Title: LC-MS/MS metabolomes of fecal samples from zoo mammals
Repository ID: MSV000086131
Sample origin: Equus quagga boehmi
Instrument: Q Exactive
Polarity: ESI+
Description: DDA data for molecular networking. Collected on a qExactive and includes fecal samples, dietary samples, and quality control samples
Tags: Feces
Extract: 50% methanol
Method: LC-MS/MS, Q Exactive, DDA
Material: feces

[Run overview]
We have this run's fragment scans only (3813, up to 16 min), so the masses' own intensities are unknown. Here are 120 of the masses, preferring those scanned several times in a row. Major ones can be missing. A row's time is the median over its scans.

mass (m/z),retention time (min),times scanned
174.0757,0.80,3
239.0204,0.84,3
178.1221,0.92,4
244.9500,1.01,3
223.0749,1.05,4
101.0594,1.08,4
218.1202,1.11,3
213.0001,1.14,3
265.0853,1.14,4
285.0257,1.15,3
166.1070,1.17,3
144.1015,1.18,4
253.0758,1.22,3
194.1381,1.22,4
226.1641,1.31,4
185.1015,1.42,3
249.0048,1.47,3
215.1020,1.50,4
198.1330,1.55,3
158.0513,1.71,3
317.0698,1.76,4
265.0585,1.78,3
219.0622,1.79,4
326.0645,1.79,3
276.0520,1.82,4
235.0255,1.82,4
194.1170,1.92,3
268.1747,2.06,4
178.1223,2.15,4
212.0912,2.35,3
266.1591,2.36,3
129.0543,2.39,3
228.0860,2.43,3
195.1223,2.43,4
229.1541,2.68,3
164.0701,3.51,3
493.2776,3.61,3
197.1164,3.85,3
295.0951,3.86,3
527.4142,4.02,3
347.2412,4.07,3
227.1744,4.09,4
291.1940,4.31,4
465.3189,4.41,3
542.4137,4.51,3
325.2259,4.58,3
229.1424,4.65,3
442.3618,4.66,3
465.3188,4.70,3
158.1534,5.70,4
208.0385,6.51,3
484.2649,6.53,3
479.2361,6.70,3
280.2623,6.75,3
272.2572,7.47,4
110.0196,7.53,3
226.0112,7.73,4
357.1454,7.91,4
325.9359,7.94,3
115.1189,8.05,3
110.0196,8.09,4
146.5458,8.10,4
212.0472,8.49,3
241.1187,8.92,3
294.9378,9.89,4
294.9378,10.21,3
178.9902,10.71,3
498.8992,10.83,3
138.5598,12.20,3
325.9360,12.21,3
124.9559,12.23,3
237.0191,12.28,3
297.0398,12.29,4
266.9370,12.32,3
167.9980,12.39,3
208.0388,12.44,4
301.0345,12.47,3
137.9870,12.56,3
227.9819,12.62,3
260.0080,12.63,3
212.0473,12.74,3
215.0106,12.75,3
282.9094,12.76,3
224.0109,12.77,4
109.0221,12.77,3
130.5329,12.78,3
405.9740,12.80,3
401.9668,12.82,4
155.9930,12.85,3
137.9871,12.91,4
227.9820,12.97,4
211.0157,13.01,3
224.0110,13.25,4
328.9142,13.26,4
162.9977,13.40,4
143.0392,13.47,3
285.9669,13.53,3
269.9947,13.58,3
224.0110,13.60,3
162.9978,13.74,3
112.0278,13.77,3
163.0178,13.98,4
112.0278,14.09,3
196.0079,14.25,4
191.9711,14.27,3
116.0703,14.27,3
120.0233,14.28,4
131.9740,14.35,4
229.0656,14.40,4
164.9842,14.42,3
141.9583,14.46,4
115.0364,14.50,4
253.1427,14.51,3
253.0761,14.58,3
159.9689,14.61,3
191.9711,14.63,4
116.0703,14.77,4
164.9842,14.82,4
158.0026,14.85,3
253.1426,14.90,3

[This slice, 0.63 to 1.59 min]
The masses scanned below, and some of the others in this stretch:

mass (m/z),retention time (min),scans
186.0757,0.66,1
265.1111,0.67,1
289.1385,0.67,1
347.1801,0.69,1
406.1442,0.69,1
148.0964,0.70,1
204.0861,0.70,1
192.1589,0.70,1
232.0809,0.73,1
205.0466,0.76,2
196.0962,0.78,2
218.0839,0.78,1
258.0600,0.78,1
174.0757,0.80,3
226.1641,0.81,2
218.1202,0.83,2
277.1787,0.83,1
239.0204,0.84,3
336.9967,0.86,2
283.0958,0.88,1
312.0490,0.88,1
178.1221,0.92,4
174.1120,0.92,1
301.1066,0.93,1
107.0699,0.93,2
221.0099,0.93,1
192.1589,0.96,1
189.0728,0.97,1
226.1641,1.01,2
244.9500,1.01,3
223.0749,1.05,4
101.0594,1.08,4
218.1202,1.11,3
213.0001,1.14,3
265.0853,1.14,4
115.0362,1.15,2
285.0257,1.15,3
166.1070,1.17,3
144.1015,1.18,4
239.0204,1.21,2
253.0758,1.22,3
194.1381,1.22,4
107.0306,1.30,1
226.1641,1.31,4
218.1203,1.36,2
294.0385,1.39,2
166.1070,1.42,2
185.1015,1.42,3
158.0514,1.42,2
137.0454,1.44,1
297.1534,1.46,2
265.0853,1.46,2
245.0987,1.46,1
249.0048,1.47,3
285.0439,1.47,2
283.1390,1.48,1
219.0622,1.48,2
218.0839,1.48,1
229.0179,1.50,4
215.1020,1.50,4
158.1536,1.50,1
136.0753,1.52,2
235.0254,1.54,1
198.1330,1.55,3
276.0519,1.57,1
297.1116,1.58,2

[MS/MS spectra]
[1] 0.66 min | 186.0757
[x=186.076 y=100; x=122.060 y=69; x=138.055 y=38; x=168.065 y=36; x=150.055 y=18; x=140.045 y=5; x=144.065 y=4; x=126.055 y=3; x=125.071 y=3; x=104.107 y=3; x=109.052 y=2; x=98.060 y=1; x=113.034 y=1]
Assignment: The ion is C8H12NO4+. Confidence 0.98.
Peak formulas, by exact mass:
m/z 186.076 precursor
m/z 168.065 C8H10NO3+ (loss of H2O)
m/z 150.055 C8H8NO2+ (loss of 2 H2O)
m/z 144.065 C6H10NO3+ (loss of C2H2O)
m/z 138.055 C7H8NO2+ (loss of CH4O2)
m/z 126.055 C6H8NO2+ (loss of C2H4O2)
m/z 122.060 C7H8NO+ (loss of CH2O2 + H2O)

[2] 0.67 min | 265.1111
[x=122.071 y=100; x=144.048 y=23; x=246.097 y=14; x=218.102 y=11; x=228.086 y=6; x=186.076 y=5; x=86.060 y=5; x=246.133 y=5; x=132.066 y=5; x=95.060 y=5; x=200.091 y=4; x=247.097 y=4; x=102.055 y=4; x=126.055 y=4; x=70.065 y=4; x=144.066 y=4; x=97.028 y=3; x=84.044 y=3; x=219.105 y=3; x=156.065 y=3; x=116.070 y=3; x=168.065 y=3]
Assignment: The ion is C12H17N4OS+. Confidence 0.98.
Peak formulas, by exact mass:
m/z 144.048 C6H10NOS+
m/z 122.071 C6H8N3+
m/z 95.060 C5H7N2+
m/z 86.060 C4H8NO+

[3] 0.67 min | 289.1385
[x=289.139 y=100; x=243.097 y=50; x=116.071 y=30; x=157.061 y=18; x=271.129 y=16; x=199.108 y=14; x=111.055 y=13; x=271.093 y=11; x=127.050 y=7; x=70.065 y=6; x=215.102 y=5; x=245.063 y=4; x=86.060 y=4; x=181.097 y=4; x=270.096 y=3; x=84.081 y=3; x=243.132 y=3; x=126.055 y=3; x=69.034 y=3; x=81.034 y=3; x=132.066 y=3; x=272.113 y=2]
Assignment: Ion formula probably C12H21N2O6+. Confidence 0.85.
Peak formulas, by exact mass:
m/z 289.139 precursor
m/z 272.113 C12H18NO6+ (loss of NH3)
m/z 271.129 C12H19N2O5+ (loss of H2O)
m/z 243.097 C10H15N2O5+ (loss of C2H6O)
m/z 215.102 C9H15N2O4+ (loss of C3H6O2)
m/z 199.108 C9H15N2O3+ (loss of C3H6O3)
m/z 181.097 C9H13N2O2+
m/z 157.061 C6H9N2O3+
m/z 132.066 C5H10NO3+
m/z 127.050 C5H7N2O2+
m/z 126.055 C6H8NO2+
m/z 116.071 C5H10NO2+
m/z 111.055 C5H7N2O+
m/z 86.060 C4H8NO+
m/z 84.081 C5H10N+
m/z 81.034 C5H5O+
m/z 70.065 C4H8N+
m/z 69.034 C4H5O+

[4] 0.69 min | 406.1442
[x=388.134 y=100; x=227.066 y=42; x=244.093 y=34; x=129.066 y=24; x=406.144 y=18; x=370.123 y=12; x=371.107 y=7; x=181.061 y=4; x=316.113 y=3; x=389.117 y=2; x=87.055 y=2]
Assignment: Ion formula probably C15H24N3O10+. Confidence 0.83.
Peak formulas, by exact mass:
m/z 406.144 precursor
m/z 388.134 C15H22N3O9+ (loss of H2O)
m/z 371.107 C15H19N2O9+ (loss of H2O + NH3)
m/z 370.123 C15H20N3O8+ (loss of 2 H2O)
m/z 244.093 C9H14N3O5+
m/z 227.066 C9H11N2O5+
m/z 181.061 C8H9N2O3+
m/z 129.066 C5H9N2O2+

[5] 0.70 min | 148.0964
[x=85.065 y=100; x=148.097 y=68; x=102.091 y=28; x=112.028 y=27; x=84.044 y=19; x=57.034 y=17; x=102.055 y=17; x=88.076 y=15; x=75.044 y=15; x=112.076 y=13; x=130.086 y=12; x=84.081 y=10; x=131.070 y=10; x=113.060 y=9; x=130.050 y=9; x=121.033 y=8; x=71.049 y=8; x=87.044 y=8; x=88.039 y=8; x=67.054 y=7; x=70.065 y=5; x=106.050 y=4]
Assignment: The ion is C6H14NO3+. Confidence 1.00.
Peak formulas, by exact mass:
m/z 148.097 precursor
m/z 131.070 C6H11O3+ (loss of NH3)
m/z 130.086 C6H12NO2+ (loss of H2O)
m/z 113.060 C6H9O2+ (loss of H2O + NH3)
m/z 112.076 C6H10NO+ (loss of 2 H2O)
m/z 106.050 C3H8NO3+ (loss of C3H6)
m/z 102.091 C5H12NO+ (loss of CH2O2)
m/z 102.055 C4H8NO2+ (loss of C2H6O)
m/z 88.076 C4H10NO+ (loss of C2H4O2)
m/z 88.039 C3H6NO2+ (loss of C3H8O)
m/z 87.044 C4H7O2+ (loss of C2H7NO)
m/z 85.065 C5H9O+ (loss of CH5NO2)
m/z 84.081 C5H10N+ (loss of CH2O2 + H2O)
m/z 84.044 C4H6NO+
m/z 75.044 C3H7O2+ (loss of C3H7NO)
m/z 71.049 C4H7O+ (loss of C2H7NO2)
m/z 70.065 C4H8N+ (loss of C2H6O3)
m/z 67.054 C5H7+
m/z 57.034 C3H5O+ (loss of C3H9NO2)

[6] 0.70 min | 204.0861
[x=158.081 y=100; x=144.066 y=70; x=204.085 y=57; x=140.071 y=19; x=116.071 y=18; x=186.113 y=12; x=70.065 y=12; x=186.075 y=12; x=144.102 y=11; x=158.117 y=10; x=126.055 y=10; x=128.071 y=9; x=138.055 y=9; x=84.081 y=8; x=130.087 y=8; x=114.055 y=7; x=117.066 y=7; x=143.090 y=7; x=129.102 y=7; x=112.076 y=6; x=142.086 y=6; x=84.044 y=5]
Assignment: The ion is C8H14NO5+. Confidence 1.00.
Peak formulas, by exact mass:
m/z 204.085 precursor
m/z 186.075 C8H12NO4+ (loss of H2O)
m/z 158.081 C7H12NO3+ (loss of CH2O2)
m/z 144.066 C6H10NO3+ (loss of C2H4O2)
m/z 142.086 C7H12NO2+ (loss of CH2O3)
m/z 140.071 C7H10NO2+ (loss of CH2O2 + H2O)
m/z 138.055 C7H8NO2+
m/z 130.087 C6H12NO2+ (loss of C2H2O3)
m/z 128.071 C6H10NO2+ (loss of C2H4O3)
m/z 126.055 C6H8NO2+ (loss of C2H6O3)
m/z 116.071 C5H10NO2+ (loss of C3H4O3)
m/z 114.055 C5H8NO2+ (loss of C3H6O3)
m/z 112.076 C6H10NO+ (loss of C2H4O4)
m/z 84.081 C5H10N+
m/z 84.044 C4H6NO+
m/z 70.065 C4H8N+

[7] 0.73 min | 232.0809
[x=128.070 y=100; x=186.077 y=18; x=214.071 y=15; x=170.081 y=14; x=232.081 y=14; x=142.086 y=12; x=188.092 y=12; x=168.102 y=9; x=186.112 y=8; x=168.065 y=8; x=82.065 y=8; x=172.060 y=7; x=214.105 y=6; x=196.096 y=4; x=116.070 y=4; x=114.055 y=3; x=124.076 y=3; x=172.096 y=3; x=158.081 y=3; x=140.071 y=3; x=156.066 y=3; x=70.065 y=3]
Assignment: Ion C9H14NO6+, likely [M+H]+ of C9H13NO6; structure open. Confidence 0.91. Likely class: Carboxylic acids and derivatives.
Peak formulas, by exact mass:
m/z 232.081 precursor
m/z 214.071 C9H12NO5+ (loss of H2O)
m/z 188.092 C8H14NO4+ (loss of CO2)
m/z 186.077 C8H12NO4+ (loss of CH2O2)
m/z 172.060 C7H10NO4+ (loss of C2H4O2)
m/z 170.081 C8H12NO3+ (loss of CH2O3)
m/z 168.065 C8H10NO3+ (loss of CH2O2 + H2O)
m/z 142.086 C7H12NO2+ (loss of C2H2O4)
m/z 128.070 C6H10NO2+
m/z 82.065 C5H8N+

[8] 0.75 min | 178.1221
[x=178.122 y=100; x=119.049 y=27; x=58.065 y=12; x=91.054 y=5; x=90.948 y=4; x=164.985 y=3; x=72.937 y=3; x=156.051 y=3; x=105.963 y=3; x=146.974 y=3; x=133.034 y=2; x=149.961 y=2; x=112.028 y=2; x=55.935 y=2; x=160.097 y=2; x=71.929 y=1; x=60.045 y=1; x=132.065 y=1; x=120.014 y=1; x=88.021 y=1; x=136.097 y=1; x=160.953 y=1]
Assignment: Ion C11H16NO+, likely [M+H]+ of C11H15NO; structure open. Confidence 0.93.
Peak formulas, by exact mass:
m/z 178.122 precursor
m/z 119.049 C8H7O+ (loss of C3H9N)
m/z 91.054 C7H7+ (loss of C4H9NO)
m/z 60.045 C2H6NO+
m/z 58.065 C3H8N+

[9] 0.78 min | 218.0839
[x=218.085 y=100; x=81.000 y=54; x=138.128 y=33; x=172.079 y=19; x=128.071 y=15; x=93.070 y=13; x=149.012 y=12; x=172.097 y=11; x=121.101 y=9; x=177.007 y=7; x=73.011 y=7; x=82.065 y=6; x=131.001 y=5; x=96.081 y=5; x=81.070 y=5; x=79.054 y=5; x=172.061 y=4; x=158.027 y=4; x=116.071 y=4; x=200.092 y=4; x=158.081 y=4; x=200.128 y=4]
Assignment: Ion C9H16NO3S+, likely [M+H]+ of C9H15NO3S; structure open. Confidence 0.74.
Peak formulas, by exact mass:
m/z 218.085 precursor
m/z 172.097 C8H14NO3+ (loss of CH2S)
m/z 172.079 C8H14NOS+ (loss of CH2O2)
m/z 158.081 C7H12NO3+ (loss of C2H4S)
m/z 158.027 C6H8NO2S+ (loss of C3H8O)
m/z 138.128 C9H16N+ (loss of SO3)
m/z 128.071 C6H10NO2+ (loss of C3H6OS)
m/z 121.101 C9H13+ (loss of H3NO3S)
m/z 116.071 C5H10NO2+
m/z 96.081 C6H10N+
m/z 93.070 C7H9+
m/z 82.065 C5H8N+
m/z 81.070 C6H9+
m/z 81.000 CH5O2S+
m/z 79.054 C6H7+
m/z 73.011 C3H5S+

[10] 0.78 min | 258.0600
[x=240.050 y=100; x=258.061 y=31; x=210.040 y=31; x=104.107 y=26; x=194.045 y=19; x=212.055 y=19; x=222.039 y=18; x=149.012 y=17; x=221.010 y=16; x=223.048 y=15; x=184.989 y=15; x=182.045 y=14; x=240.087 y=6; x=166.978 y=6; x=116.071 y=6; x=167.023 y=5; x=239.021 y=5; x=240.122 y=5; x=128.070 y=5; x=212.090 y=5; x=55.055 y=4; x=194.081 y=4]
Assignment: Ion C10H12NO7+, likely [M+H]+ of C10H11NO7; structure open. Confidence 0.79.
Peak formulas, by exact mass:
m/z 258.061 precursor
m/z 240.050 C10H10NO6+ (loss of H2O)
m/z 223.048 C10H9NO5+•
m/z 222.039 C10H8NO5+ (loss of 2 H2O)
m/z 212.055 C9H10NO5+ (loss of CH2O2)
m/z 210.040 C9H8NO5+ (loss of CH4O2)
m/z 194.045 C9H8NO4+ (loss of CH2O2 + H2O)
m/z 182.045 C8H8NO4+ (loss of C2H4O3)
m/z 128.070 C6H10NO2+
m/z 55.055 C4H7+
Candidates for C10H11NO7 [M+H]+, with the chance of each:
3,4,5-trimethoxy-2-nitrobenzoic acid, COc1cc(C(=O)O)c([N+](=O)[O-])c(OC)c1OC 0.14
Nc1c(O)c(CC(=O)O)c(O)c(CC(=O)O)c1O 0.05
other 0.81

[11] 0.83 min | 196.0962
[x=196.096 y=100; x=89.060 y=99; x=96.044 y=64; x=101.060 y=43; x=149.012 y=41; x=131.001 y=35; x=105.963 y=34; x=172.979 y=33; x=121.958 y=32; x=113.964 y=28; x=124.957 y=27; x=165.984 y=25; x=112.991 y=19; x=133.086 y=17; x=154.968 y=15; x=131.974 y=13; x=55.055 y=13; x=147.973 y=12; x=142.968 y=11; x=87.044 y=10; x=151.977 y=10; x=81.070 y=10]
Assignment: Ion formula probably C10H14NO3+.

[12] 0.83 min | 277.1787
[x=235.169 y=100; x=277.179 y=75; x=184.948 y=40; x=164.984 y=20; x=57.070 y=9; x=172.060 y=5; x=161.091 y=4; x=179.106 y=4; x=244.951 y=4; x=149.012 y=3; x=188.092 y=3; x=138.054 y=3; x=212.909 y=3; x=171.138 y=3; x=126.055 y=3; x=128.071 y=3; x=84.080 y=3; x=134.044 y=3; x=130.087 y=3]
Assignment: Ion formula probably C17H25O3+. This scan alone may not settle the call. Confidence 0.78.
Peak formulas, by exact mass:
m/z 277.179 precursor
m/z 235.169 C15H23O2+ (loss of C2H2O)
m/z 179.106 C11H15O2+ (loss of C6H10O)
m/z 57.070 C4H9+

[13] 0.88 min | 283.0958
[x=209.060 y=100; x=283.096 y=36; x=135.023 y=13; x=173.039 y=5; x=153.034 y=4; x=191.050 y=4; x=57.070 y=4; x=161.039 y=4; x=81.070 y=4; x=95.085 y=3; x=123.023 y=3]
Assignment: Formula candidates: C17H15O4+, score 0.87.

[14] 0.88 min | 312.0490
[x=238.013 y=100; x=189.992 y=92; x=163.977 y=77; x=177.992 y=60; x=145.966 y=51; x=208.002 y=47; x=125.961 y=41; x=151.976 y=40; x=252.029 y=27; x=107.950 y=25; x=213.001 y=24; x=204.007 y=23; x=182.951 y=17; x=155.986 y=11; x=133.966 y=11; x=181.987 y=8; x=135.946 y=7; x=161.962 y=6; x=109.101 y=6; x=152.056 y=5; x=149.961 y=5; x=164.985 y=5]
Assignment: Likely iron adduct ion: FeC9H20O8+. Confidence 0.84.

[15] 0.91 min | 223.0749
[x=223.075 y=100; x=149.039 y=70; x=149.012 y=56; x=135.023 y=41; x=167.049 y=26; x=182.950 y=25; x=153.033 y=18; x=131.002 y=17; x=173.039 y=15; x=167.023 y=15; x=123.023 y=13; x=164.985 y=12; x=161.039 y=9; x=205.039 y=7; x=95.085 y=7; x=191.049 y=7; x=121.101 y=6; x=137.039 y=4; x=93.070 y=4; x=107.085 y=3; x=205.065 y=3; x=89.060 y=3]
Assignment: Ion formula probably C10H16NaO2S+. This ion alone may not settle the call. Confidence 0.71.
Peak formulas, by exact mass:
m/z 223.075 precursor
m/z 205.065 C10H14NaOS+ (loss of H2O)
m/z 191.049 C9H12NaOS+ (loss of CH4O)
m/z 167.049 C7H12NaOS+ (loss of C3H4O)
m/z 161.039 C8H10NaS+ (loss of C2H6O2)
m/z 149.039 C7H10NaS+ (loss of C3H6O2)
m/z 137.039 C6H10NaS+ (loss of C4H6O2)
m/z 135.023 C6H8NaS+ (loss of C4H8O2)
m/z 123.023 C5H8NaS+
m/z 121.101 C9H13+
m/z 107.085 C8H11+
m/z 95.085 C7H11+
m/z 93.070 C7H9+

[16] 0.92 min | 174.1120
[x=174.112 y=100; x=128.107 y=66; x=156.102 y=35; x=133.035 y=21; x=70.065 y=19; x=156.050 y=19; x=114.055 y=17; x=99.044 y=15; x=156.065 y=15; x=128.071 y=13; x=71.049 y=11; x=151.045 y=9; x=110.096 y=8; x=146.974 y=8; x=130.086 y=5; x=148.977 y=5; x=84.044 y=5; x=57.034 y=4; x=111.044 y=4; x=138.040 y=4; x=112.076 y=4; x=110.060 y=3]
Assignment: Ion C8H16NO3+, likely [M+H]+ of C8H15NO3; structure open. Confidence 0.87.
Peak formulas, by exact mass:
m/z 174.112 precursor
m/z 156.102 C8H14NO2+ (loss of H2O)
m/z 130.086 C6H12NO2+ (loss of C2H4O)
m/z 128.107 C7H14NO+ (loss of CH2O2)
m/z 128.071 C6H10NO2+ (loss of C2H6O)
m/z 114.055 C5H8NO2+ (loss of C3H8O)
m/z 112.076 C6H10NO+ (loss of C2H6O2)
m/z 111.044 C6H7O2+
m/z 110.096 C7H12N+ (loss of CH2O2 + H2O)
m/z 110.060 C6H8NO+
m/z 99.044 C5H7O2+ (loss of C3H9NO)
m/z 84.044 C4H6NO+ (loss of C4H10O2)
m/z 71.049 C4H7O+
m/z 70.065 C4H8N+
m/z 57.034 C3H5O+

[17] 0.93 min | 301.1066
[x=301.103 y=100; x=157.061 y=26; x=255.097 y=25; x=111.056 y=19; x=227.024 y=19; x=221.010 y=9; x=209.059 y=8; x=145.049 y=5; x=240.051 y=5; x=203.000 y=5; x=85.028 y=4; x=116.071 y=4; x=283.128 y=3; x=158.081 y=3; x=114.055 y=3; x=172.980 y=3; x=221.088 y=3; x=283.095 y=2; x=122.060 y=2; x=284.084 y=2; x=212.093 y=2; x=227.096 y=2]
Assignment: Low-mass fragments fit 158.081 C7H12NO3+, 157.061 C6H9N2O3+, 122.060 C7H8NO+, 116.071 C5H10NO2+, 114.055 C5H8NO2+, 111.056 C5H7N2O+, 85.028 C4H5O2+.

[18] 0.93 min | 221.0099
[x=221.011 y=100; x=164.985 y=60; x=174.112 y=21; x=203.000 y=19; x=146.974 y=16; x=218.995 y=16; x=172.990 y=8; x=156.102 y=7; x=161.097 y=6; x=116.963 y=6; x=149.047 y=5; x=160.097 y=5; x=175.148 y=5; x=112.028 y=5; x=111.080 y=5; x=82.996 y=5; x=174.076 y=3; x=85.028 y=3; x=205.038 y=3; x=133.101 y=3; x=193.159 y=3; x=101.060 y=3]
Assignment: Likely iron adduct ion: FeC6H13O5+. Confidence 0.71.

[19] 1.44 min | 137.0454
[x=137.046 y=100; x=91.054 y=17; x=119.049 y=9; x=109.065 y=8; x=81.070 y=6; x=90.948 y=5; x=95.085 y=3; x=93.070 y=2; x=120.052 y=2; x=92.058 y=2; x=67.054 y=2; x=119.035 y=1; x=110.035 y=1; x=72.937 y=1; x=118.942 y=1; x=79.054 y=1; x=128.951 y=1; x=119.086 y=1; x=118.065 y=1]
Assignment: The ion is C5H5N4O+.

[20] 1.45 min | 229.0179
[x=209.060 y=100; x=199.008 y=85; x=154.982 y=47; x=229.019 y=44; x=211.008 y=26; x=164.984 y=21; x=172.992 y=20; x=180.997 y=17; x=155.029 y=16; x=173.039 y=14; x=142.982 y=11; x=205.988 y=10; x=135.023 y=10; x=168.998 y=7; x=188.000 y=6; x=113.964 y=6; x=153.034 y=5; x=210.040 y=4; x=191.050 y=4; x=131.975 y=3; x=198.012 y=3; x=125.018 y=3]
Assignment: Precursor loses H2O to 211.008, CH2O to 199.008.

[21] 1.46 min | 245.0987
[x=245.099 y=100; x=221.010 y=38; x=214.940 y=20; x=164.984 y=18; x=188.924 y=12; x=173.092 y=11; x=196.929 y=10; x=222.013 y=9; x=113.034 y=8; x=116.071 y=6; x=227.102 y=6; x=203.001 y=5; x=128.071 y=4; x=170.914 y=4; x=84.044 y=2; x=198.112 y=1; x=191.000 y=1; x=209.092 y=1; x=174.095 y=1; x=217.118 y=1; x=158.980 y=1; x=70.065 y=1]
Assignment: Ion formula probably C9H18NaO6+. This ion alone may not settle the call.

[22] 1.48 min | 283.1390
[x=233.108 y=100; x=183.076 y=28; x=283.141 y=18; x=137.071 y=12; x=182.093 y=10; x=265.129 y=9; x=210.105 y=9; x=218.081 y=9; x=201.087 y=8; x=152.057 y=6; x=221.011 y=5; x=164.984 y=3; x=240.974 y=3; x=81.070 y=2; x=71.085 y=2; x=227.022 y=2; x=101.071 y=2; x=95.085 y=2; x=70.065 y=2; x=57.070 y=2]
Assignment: Ion formula probably C12H19N4O4+. This spectrum alone may not be enough to confirm it. Some main peaks are unassigned, so the spectrum may be mixed.

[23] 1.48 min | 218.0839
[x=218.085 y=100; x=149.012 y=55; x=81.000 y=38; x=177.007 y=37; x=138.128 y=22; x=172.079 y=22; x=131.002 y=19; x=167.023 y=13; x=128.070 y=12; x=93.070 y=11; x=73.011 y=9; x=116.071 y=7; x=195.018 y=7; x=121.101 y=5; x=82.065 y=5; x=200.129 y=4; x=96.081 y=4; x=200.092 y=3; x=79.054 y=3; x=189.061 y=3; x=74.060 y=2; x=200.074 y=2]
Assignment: Ion C9H16NO3S+, likely [M+H]+ of C9H15NO3S; structure open.

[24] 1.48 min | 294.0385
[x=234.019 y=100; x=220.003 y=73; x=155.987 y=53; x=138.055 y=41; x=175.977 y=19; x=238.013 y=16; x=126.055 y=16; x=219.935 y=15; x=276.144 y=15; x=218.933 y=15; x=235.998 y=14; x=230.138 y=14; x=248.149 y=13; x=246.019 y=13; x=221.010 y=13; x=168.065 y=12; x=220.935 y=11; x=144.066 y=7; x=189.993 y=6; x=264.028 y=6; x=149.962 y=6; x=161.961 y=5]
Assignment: Likely iron adduct ion: FeC9H18O7+. This scan alone may not settle the call. Confidence 0.80.

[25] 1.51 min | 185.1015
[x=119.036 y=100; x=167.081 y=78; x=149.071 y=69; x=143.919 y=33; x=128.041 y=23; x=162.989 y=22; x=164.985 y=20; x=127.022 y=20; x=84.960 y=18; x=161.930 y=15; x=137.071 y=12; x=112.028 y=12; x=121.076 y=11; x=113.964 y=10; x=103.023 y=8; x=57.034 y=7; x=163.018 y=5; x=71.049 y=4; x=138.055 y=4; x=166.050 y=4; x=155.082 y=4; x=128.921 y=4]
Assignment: Low-mass fragments fit 137.071 C7H9N2O+, 57.034 C3H5O+.

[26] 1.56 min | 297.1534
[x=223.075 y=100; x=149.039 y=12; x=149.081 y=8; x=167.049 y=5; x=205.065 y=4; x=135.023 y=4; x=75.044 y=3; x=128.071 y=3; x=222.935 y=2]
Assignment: Ion formula probably C12H25O8+. This scan alone may not settle the call. Some main peaks are unassigned, so the spectrum may be mixed.

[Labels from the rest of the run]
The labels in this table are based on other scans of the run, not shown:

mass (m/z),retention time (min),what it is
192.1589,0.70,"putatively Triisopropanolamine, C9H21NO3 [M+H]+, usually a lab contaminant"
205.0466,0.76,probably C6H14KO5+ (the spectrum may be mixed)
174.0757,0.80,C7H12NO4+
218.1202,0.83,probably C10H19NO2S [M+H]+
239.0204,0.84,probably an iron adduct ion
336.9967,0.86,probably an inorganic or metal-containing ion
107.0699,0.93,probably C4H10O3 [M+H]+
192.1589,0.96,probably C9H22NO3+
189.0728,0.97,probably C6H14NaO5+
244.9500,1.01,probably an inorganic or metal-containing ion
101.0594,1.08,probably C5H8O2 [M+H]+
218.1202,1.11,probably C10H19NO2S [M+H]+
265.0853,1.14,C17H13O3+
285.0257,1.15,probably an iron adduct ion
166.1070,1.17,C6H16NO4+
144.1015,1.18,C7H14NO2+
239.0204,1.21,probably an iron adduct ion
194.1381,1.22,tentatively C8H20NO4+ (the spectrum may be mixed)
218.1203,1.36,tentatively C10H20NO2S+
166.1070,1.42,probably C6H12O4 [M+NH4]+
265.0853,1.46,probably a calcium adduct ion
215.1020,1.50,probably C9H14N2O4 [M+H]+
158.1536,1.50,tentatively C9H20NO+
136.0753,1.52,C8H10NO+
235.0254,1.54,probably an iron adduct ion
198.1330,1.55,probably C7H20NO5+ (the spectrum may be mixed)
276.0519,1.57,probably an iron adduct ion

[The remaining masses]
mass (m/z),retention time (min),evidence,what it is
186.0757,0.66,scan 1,C8H12NO4+
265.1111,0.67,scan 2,C12H17N4OS+
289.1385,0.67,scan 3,tentatively C12H21N2O6+
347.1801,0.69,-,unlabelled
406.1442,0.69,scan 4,tentatively C15H24N3O10+
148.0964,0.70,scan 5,C6H14NO3+
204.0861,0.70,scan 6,C8H14NO5+
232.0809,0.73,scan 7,probably C9H13NO6 [M+H]+
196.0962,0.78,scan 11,tentatively C10H14NO3+
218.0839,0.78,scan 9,probably C9H15NO3S [M+H]+
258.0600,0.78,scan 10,probably C10H11NO7 [M+H]+
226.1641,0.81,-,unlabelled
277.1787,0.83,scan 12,tentatively C17H25O3+
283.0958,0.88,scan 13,unlabelled
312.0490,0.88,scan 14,probably an iron adduct ion
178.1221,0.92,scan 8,probably C11H15NO [M+H]+
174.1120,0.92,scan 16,probably C8H15NO3 [M+H]+
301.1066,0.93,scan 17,unlabelled
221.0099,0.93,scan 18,probably an iron adduct ion
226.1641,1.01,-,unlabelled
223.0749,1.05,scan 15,tentatively C10H16NaO2S+
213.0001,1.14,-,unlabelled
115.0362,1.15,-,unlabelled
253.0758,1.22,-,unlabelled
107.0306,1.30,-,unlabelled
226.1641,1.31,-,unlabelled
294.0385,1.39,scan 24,probably an iron adduct ion
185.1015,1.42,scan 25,unlabelled
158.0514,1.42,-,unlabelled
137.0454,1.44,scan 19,probably C5H5N4O+
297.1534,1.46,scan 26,tentatively C12H25O8+ (the spectrum may be mixed)
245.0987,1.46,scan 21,tentatively C9H18NaO6+
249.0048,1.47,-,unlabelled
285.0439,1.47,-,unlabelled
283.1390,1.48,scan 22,tentatively C12H19N4O4+ (the spectrum may be mixed)
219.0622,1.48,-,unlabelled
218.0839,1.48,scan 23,probably C9H15NO3S [M+H]+
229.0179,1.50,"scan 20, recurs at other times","unlabelled (perhaps background, or a peak's tail)"
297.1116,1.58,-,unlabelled